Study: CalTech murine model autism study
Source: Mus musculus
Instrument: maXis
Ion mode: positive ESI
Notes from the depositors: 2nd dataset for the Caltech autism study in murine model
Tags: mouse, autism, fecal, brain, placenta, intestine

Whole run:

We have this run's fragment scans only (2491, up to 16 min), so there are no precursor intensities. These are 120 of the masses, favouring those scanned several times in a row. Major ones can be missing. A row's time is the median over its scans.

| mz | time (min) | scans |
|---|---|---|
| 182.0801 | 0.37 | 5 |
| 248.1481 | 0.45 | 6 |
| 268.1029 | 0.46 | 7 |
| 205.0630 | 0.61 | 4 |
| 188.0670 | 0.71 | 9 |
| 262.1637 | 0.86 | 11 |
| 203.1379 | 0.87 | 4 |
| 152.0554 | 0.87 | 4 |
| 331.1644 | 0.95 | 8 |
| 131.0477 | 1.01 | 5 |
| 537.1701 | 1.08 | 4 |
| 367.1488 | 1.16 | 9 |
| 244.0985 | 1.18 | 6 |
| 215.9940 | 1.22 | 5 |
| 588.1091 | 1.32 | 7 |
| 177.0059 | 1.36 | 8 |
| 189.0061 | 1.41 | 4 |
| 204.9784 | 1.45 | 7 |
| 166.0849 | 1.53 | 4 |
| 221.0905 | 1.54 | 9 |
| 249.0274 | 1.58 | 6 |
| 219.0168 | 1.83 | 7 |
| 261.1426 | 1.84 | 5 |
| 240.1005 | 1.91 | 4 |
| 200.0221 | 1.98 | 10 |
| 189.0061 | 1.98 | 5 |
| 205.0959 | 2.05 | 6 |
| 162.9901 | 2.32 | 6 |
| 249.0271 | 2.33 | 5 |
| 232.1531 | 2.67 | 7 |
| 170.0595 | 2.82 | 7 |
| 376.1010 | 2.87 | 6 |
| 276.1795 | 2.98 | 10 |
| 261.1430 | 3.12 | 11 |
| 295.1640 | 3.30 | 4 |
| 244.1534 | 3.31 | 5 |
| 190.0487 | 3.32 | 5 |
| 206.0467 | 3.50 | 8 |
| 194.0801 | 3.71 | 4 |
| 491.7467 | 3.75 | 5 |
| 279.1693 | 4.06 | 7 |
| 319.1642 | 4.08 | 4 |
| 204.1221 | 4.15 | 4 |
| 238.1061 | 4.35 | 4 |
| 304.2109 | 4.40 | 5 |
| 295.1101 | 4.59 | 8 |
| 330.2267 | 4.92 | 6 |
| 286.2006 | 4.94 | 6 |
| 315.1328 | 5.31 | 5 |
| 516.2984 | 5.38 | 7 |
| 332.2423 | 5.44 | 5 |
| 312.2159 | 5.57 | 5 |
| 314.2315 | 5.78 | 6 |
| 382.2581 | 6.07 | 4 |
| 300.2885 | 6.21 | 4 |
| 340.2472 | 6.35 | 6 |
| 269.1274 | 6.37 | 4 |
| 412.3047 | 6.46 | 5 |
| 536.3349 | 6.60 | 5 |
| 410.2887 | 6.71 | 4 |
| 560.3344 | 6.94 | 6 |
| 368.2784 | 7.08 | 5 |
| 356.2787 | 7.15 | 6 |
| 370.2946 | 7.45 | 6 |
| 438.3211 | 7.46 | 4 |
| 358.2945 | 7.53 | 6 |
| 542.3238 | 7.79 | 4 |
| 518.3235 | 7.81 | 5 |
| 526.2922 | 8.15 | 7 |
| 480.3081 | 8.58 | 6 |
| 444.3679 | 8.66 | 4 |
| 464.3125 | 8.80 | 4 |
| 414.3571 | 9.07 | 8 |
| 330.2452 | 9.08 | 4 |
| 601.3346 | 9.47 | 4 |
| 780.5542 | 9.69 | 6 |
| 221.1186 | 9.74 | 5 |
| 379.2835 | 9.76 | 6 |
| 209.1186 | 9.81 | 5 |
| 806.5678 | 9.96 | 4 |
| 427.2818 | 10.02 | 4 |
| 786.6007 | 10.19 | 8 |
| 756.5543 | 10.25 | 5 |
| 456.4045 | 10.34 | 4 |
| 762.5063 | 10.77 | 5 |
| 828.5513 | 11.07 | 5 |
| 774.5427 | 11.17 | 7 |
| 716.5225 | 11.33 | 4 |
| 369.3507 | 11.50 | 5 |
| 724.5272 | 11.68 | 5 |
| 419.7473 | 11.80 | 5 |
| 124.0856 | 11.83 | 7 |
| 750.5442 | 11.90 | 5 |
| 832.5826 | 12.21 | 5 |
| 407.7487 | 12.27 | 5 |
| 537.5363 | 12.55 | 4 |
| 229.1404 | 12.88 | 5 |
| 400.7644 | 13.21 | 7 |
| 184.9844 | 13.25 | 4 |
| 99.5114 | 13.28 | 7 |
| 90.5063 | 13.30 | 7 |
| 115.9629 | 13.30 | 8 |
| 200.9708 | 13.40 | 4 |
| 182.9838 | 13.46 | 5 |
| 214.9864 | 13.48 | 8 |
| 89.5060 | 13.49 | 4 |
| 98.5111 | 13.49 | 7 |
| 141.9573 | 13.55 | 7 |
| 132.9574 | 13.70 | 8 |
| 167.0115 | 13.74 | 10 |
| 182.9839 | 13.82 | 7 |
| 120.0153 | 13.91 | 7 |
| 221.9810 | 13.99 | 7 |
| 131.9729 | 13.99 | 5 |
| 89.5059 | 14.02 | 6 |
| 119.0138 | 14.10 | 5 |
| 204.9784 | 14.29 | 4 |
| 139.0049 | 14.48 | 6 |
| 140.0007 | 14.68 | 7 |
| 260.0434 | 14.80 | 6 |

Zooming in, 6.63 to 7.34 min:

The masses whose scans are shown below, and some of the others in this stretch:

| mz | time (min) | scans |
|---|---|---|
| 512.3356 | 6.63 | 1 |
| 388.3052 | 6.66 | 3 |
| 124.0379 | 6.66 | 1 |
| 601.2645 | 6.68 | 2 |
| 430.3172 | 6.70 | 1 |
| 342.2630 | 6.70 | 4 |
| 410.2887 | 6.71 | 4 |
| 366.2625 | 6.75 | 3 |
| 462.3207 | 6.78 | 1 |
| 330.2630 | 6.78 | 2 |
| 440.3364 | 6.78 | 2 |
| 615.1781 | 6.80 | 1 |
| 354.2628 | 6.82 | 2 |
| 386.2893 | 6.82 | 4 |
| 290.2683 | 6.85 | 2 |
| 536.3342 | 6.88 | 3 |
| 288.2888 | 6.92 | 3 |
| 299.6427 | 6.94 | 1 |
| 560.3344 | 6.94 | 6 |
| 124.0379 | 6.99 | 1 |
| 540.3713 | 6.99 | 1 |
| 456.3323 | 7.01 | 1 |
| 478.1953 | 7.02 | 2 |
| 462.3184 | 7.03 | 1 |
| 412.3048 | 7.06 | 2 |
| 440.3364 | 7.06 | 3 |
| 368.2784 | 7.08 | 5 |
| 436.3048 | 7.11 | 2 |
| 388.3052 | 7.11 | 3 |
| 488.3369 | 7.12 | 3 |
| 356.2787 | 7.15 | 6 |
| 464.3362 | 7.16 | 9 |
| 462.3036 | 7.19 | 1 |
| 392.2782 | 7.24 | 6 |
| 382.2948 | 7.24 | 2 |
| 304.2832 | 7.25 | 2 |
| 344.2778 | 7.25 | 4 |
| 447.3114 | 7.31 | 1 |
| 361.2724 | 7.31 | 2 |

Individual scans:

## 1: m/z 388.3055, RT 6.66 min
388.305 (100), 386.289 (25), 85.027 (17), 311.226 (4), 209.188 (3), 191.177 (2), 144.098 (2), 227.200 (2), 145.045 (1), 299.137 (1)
Composition C21H42NO5+; not identified further.

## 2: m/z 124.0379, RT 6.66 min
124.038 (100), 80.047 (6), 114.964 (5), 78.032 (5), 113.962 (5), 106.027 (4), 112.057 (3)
Ion C6H6NO2+, likely [M+H]+ of C6H5NO2; structure open.

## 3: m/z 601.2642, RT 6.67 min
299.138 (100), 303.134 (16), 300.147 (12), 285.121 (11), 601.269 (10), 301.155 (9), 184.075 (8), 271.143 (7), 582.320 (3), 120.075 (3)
Ion C33H37N4O7+, likely [M+H]+ of C33H36N4O7; structure open. Class: Tetrapyrroles and derivatives.
Peak formulas, by exact mass: 601.269: C33H37N4O7+ precursor | 300.147: C20H18N3+ | 285.121: C16H17N2O3+ | 271.143: C16H19N2O2+ | 184.075: C12H10NO+

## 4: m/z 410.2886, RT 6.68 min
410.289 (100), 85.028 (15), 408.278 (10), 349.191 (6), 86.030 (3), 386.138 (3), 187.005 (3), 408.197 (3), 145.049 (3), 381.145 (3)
Composition C21H41NNaO5+; not identified further. Another ion of the same compound would help confirm this.

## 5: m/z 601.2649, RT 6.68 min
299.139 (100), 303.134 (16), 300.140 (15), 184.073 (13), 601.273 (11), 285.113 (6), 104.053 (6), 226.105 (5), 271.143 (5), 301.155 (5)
Ion C33H37N4O7+, likely [M+H]+ of C33H36N4O7; structure open. Class: Tetrapyrroles and derivatives. This scan alone may not settle the call.
Peak formulas, by exact mass: 271.143: C16H19N2O2+ | 226.105: C11H16NO4+

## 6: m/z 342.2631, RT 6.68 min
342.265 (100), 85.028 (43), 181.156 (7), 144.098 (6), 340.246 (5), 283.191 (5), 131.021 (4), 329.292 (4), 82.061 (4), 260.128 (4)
Low-mass fragments fit 85.028 C4H5O2+. Formula candidates: C19H36NO4+ 0.30.

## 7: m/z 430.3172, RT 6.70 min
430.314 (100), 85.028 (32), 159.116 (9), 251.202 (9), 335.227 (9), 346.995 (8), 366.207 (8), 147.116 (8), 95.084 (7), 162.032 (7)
Low-mass fragments fit 159.116 C12H15+, 147.116 C11H15+, 85.028 C4H5O2+. Formula candidates: C23H44NO6+ 0.08.

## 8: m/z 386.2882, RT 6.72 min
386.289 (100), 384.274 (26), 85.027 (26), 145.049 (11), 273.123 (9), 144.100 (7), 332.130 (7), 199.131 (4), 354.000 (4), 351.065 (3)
acylcarnitine; CAR 14:1;O; C21H39NO5; [M+H]+.
Peak formulas, by exact mass: 386.289: C21H40NO5+ precursor | 199.131: C11H19O3+ | 145.049: C6H9O4+ | 144.100: C7H14NO2+ | 85.027: C4H5O2+

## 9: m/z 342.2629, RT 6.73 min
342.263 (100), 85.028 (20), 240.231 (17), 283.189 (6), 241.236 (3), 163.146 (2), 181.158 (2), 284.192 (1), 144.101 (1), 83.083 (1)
[M+H]+ of CAR 12:1, C19H35NO4 (rule-based lipid annotation).
Peak formulas, by exact mass: 342.263: C19H36NO4+ precursor | 283.189: C16H27O4+ | 240.231: C15H30NO+ | 181.158: C12H21O+ | 163.146: C12H19+ | 144.101: C7H14NO2+ | 85.028: C4H5O2+

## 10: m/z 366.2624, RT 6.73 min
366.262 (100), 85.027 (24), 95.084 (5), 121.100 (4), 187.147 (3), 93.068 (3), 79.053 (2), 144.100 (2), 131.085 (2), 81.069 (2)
Composition C21H36NO4+; not identified further. Class: Fatty Acyls.
Peak formulas, by exact mass: 366.262: C21H36NO4+ precursor | 187.147: C14H19+ | 144.100: C7H14NO2+ | 131.085: C10H11+ | 121.100: C9H13+ | 95.084: C7H11+ | 93.068: C7H9+ | 85.027: C4H5O2+ | 81.069: C6H9+ | 79.053: C6H7+

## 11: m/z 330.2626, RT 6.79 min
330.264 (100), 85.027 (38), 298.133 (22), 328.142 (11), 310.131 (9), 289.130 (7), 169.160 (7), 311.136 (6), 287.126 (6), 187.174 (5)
Level 3: CAR 11:0 | C18H35NO4 | [M+H]+.
Peak formulas, by exact mass: 330.264: C18H36NO4+ precursor | 85.027: C4H5O2+

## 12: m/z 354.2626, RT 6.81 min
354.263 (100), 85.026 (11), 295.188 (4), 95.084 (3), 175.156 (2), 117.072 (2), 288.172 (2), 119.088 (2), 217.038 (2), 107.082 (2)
Ion C20H36NO4+, likely [M+H]+ of C20H35NO4; structure open.

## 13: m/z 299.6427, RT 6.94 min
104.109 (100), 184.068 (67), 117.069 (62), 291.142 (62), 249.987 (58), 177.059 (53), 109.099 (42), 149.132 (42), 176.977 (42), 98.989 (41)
No annotation.

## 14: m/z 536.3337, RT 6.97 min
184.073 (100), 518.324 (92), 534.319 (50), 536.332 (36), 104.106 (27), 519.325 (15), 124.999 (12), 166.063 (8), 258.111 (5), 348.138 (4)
Ion C26H51NO8P+, likely [M+H]+ of C26H50NO8P; structure open. Class: Glycerophospholipids.
Peak formulas, by exact mass: 536.332: C26H51NO8P+ precursor | 518.324: C26H49NO7P+ | 258.111: C15H16NO3+ | 184.073: C5H15NO4P+ | 124.999: C2H6O4P+ | 104.106: C5H14NO+

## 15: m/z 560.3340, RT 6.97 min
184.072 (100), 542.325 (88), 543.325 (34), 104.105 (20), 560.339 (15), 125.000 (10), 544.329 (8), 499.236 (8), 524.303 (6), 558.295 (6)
Probably LPC 20:4;O, C28H50NO8P, as [M+H]+.
Peak formulas, by exact mass: 542.325: C28H49NO7P+ | 184.072: C5H15NO4P+ | 125.000: C2H6O4P+

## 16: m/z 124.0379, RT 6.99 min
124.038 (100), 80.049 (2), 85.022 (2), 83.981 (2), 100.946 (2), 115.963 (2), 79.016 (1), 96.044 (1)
Best ion formula, uncertain: C6H6NO2+. This scan alone may not settle the call.

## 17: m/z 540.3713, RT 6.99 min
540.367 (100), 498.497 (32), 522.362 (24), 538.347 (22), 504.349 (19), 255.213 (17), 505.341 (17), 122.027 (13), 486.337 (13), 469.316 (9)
Best ion formula, uncertain: C30H54NO5S+.

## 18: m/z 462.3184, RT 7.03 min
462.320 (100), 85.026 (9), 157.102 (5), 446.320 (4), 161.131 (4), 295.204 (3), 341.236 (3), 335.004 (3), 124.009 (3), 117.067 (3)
Best ion formula, uncertain: C25H45NNaO5+. Another ion of the same compound would help confirm this.

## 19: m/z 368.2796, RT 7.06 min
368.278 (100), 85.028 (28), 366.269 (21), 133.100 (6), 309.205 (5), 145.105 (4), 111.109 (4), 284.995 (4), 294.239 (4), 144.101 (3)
CAR 14:2, C21H37NO4, [M+H]+; acylcarnitine by its class-specific fragments.
Peak formulas, by exact mass: 368.278: C21H38NO4+ precursor | 309.205: C18H29O4+ | 294.239: C18H32NO2+ | 144.101: C7H14NO2+ | 133.100: C10H13+ | 85.028: C4H5O2+

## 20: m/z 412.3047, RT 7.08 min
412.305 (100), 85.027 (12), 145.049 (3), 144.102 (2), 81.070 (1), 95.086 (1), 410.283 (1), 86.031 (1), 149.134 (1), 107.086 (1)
Lipid: CAR 16:2;O (C23H41NO5, [M+H]+).
Peak formulas, by exact mass: 412.305: C23H42NO5+ precursor | 145.049: C6H9O4+ | 144.102: C7H14NO2+ | 95.086: C7H11+ | 85.027: C4H5O2+ | 81.070: C6H9+

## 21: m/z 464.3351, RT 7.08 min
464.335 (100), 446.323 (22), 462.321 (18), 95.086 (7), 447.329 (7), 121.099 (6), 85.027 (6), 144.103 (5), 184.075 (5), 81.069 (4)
Best ion formula, uncertain: C27H46NO5+.
Peak formulas, by exact mass: 464.335: C27H46NO5+ precursor | 446.323: C27H44NO4+ | 184.075: C12H10NO+ | 121.099: C9H13+ | 95.086: C7H11+ | 85.027: C4H5O2+ | 81.069: C6H9+

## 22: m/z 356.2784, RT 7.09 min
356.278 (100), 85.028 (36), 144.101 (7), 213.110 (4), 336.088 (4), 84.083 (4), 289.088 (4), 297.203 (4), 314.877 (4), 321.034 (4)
acylcarnitine; CAR 13:1; C20H37NO4; [M+H]+.
Peak formulas, by exact mass: 356.278: C20H38NO4+ precursor | 297.203: C17H29O4+ | 213.110: C11H17O4+ | 144.101: C7H14NO2+ | 85.028: C4H5O2+

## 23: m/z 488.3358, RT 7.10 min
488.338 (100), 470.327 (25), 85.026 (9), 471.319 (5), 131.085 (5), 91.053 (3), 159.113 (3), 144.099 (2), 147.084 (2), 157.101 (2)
Ion C29H46NO5+, likely [M+H]+ of C29H45NO5; structure open.
Peak formulas, by exact mass: 488.338: C29H46NO5+ precursor | 470.327: C29H44NO4+ | 157.101: C12H13+ | 131.085: C10H11+ | 91.053: C7H7+ | 85.026: C4H5O2+

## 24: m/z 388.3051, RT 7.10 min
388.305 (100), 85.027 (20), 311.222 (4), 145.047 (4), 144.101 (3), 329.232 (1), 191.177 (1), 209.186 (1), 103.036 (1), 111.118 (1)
[M+H]+ of CAR 14:0;O, C21H41NO5 (rule-based lipid annotation).
Peak formulas, by exact mass: 388.305: C21H42NO5+ precursor | 329.232: C18H33O5+ | 191.177: C14H23+ | 144.101: C7H14NO2+ | 85.027: C4H5O2+

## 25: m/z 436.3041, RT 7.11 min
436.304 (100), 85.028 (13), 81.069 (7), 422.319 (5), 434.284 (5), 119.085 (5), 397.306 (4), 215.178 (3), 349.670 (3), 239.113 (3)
Best ion formula, uncertain: C25H42NO5+.

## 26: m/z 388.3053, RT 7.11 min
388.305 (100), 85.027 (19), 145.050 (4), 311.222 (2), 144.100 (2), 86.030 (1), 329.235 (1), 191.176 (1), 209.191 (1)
Fragments are those of a acylcarnitine. Mass fits CAR 14:0;O, C21H41NO5, as [M+H]+.
Peak formulas, by exact mass: 388.305: C21H42NO5+ precursor | 311.222: C18H31O4+ | 145.050: C6H9O4+ | 144.100: C7H14NO2+ | 85.027: C4H5O2+

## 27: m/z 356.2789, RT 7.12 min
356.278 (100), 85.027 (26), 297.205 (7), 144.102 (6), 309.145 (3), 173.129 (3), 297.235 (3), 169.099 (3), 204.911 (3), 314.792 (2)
[M+H]+ of CAR 13:1, C20H37NO4 (rule-based lipid annotation).
Peak formulas, by exact mass: 356.278: C20H38NO4+ precursor | 297.205: C17H29O4+ | 169.099: C13H13+ | 144.102: C7H14NO2+ | 85.027: C4H5O2+

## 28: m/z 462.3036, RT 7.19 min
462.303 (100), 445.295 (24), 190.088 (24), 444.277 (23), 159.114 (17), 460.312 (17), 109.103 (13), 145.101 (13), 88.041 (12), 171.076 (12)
Low-mass fragments fit 145.101 C11H13+.

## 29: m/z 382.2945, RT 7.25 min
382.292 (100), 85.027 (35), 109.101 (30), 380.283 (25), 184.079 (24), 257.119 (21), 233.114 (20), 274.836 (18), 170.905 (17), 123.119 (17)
Best ion formula, uncertain: C22H40NO4+. Some main peaks are unassigned, so the spectrum may be mixed.

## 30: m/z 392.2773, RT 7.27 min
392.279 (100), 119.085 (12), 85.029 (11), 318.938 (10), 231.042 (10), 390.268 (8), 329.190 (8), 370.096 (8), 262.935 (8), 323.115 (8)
Best ion formula, uncertain: C23H38NO4+. This scan alone may not settle the call.

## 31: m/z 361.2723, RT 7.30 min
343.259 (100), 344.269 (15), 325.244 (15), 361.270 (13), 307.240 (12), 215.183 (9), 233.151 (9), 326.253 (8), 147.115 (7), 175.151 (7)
Ion C23H37O3+, likely [M+H]+ of C23H36O3; structure open.
Peak formulas, by exact mass: 361.270: C23H37O3+ precursor | 343.259: C23H35O2+ | 307.240: C23H31+ | 233.151: C15H21O2+ | 147.115: C11H15+

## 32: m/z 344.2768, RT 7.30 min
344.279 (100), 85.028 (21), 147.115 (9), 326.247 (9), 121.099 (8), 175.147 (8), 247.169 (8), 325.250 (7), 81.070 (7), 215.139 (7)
Composition C19H38NO4+; not identified further. This scan alone may not settle the call.

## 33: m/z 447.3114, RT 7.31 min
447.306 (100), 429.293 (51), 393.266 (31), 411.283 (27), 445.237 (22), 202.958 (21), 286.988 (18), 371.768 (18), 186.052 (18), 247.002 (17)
Best ion formula, uncertain: C27H43O5+. This scan alone may not settle the call. Some main peaks are unassigned, so the spectrum may be mixed.

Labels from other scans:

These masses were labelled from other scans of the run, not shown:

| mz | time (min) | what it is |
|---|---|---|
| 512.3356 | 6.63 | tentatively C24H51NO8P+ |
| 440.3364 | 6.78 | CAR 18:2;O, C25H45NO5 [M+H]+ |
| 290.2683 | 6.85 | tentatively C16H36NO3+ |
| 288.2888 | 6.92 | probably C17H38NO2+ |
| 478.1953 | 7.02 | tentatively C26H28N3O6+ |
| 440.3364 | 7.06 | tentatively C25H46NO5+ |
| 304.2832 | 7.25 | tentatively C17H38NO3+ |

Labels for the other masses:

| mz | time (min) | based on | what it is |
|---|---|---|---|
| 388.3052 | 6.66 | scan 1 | probably C21H42NO5+ |
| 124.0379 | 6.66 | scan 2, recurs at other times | probably C6H5NO2 [M+H]+ (perhaps background, or a peak's tail) |
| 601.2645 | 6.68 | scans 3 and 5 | probably C33H36N4O7 [M+H]+ |
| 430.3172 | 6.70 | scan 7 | no label |
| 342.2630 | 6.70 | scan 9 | CAR 12:1, C19H35NO4 [M+H]+ |
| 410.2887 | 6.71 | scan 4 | probably C21H41NNaO5+ |
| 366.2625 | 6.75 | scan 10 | C21H36NO4+ |
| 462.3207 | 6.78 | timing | probably [M+Na]+ of the molecule that gives 440.3364 (CAR 18:2;O) |
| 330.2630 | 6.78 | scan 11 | CAR 11:0, C18H35NO4 [M+H]+ |
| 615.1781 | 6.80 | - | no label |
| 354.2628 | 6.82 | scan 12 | probably C20H35NO4 [M+H]+ |
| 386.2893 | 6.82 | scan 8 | CAR 14:1;O, C21H39NO5 [M+H]+ |
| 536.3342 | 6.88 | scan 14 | probably C26H50NO8P [M+H]+ |
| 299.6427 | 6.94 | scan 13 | no label |
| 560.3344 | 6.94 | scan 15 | likely LPC 20:4;O, C28H50NO8P [M+H]+ |
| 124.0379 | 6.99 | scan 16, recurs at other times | tentatively C6H6NO2+ (perhaps background, or a peak's tail) |
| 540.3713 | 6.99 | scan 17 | tentatively C30H54NO5S+ |
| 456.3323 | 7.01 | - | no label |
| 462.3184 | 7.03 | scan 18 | tentatively C25H45NNaO5+ |
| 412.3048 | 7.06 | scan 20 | CAR 16:2;O, C23H41NO5 [M+H]+ |
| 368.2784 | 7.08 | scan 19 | CAR 14:2, C21H37NO4 [M+H]+ |
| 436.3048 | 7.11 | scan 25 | tentatively C25H42NO5+ |
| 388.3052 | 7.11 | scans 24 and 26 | CAR 14:0;O, C21H41NO5 [M+H]+ |
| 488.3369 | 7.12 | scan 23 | probably C29H45NO5 [M+H]+ |
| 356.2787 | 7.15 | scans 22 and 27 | CAR 13:1, C20H37NO4 [M+H]+ |
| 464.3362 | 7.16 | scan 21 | tentatively C27H46NO5+ |
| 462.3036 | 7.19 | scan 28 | no label |
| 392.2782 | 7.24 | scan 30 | tentatively C23H38NO4+ |
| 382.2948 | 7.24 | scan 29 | tentatively C22H40NO4+ (the spectrum may be mixed) |
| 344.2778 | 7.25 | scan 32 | probably C19H38NO4+ |
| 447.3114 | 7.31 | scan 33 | tentatively C27H43O5+ (the spectrum may be mixed) |
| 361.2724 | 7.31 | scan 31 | probably C23H36O3 [M+H]+ |

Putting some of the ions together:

- At 6.78 min, 2 masses probably come from one molecule, CAR 18:2;O (C25H45NO5): 440.3364 [M+H]+ and 462.3207 [M+Na]+.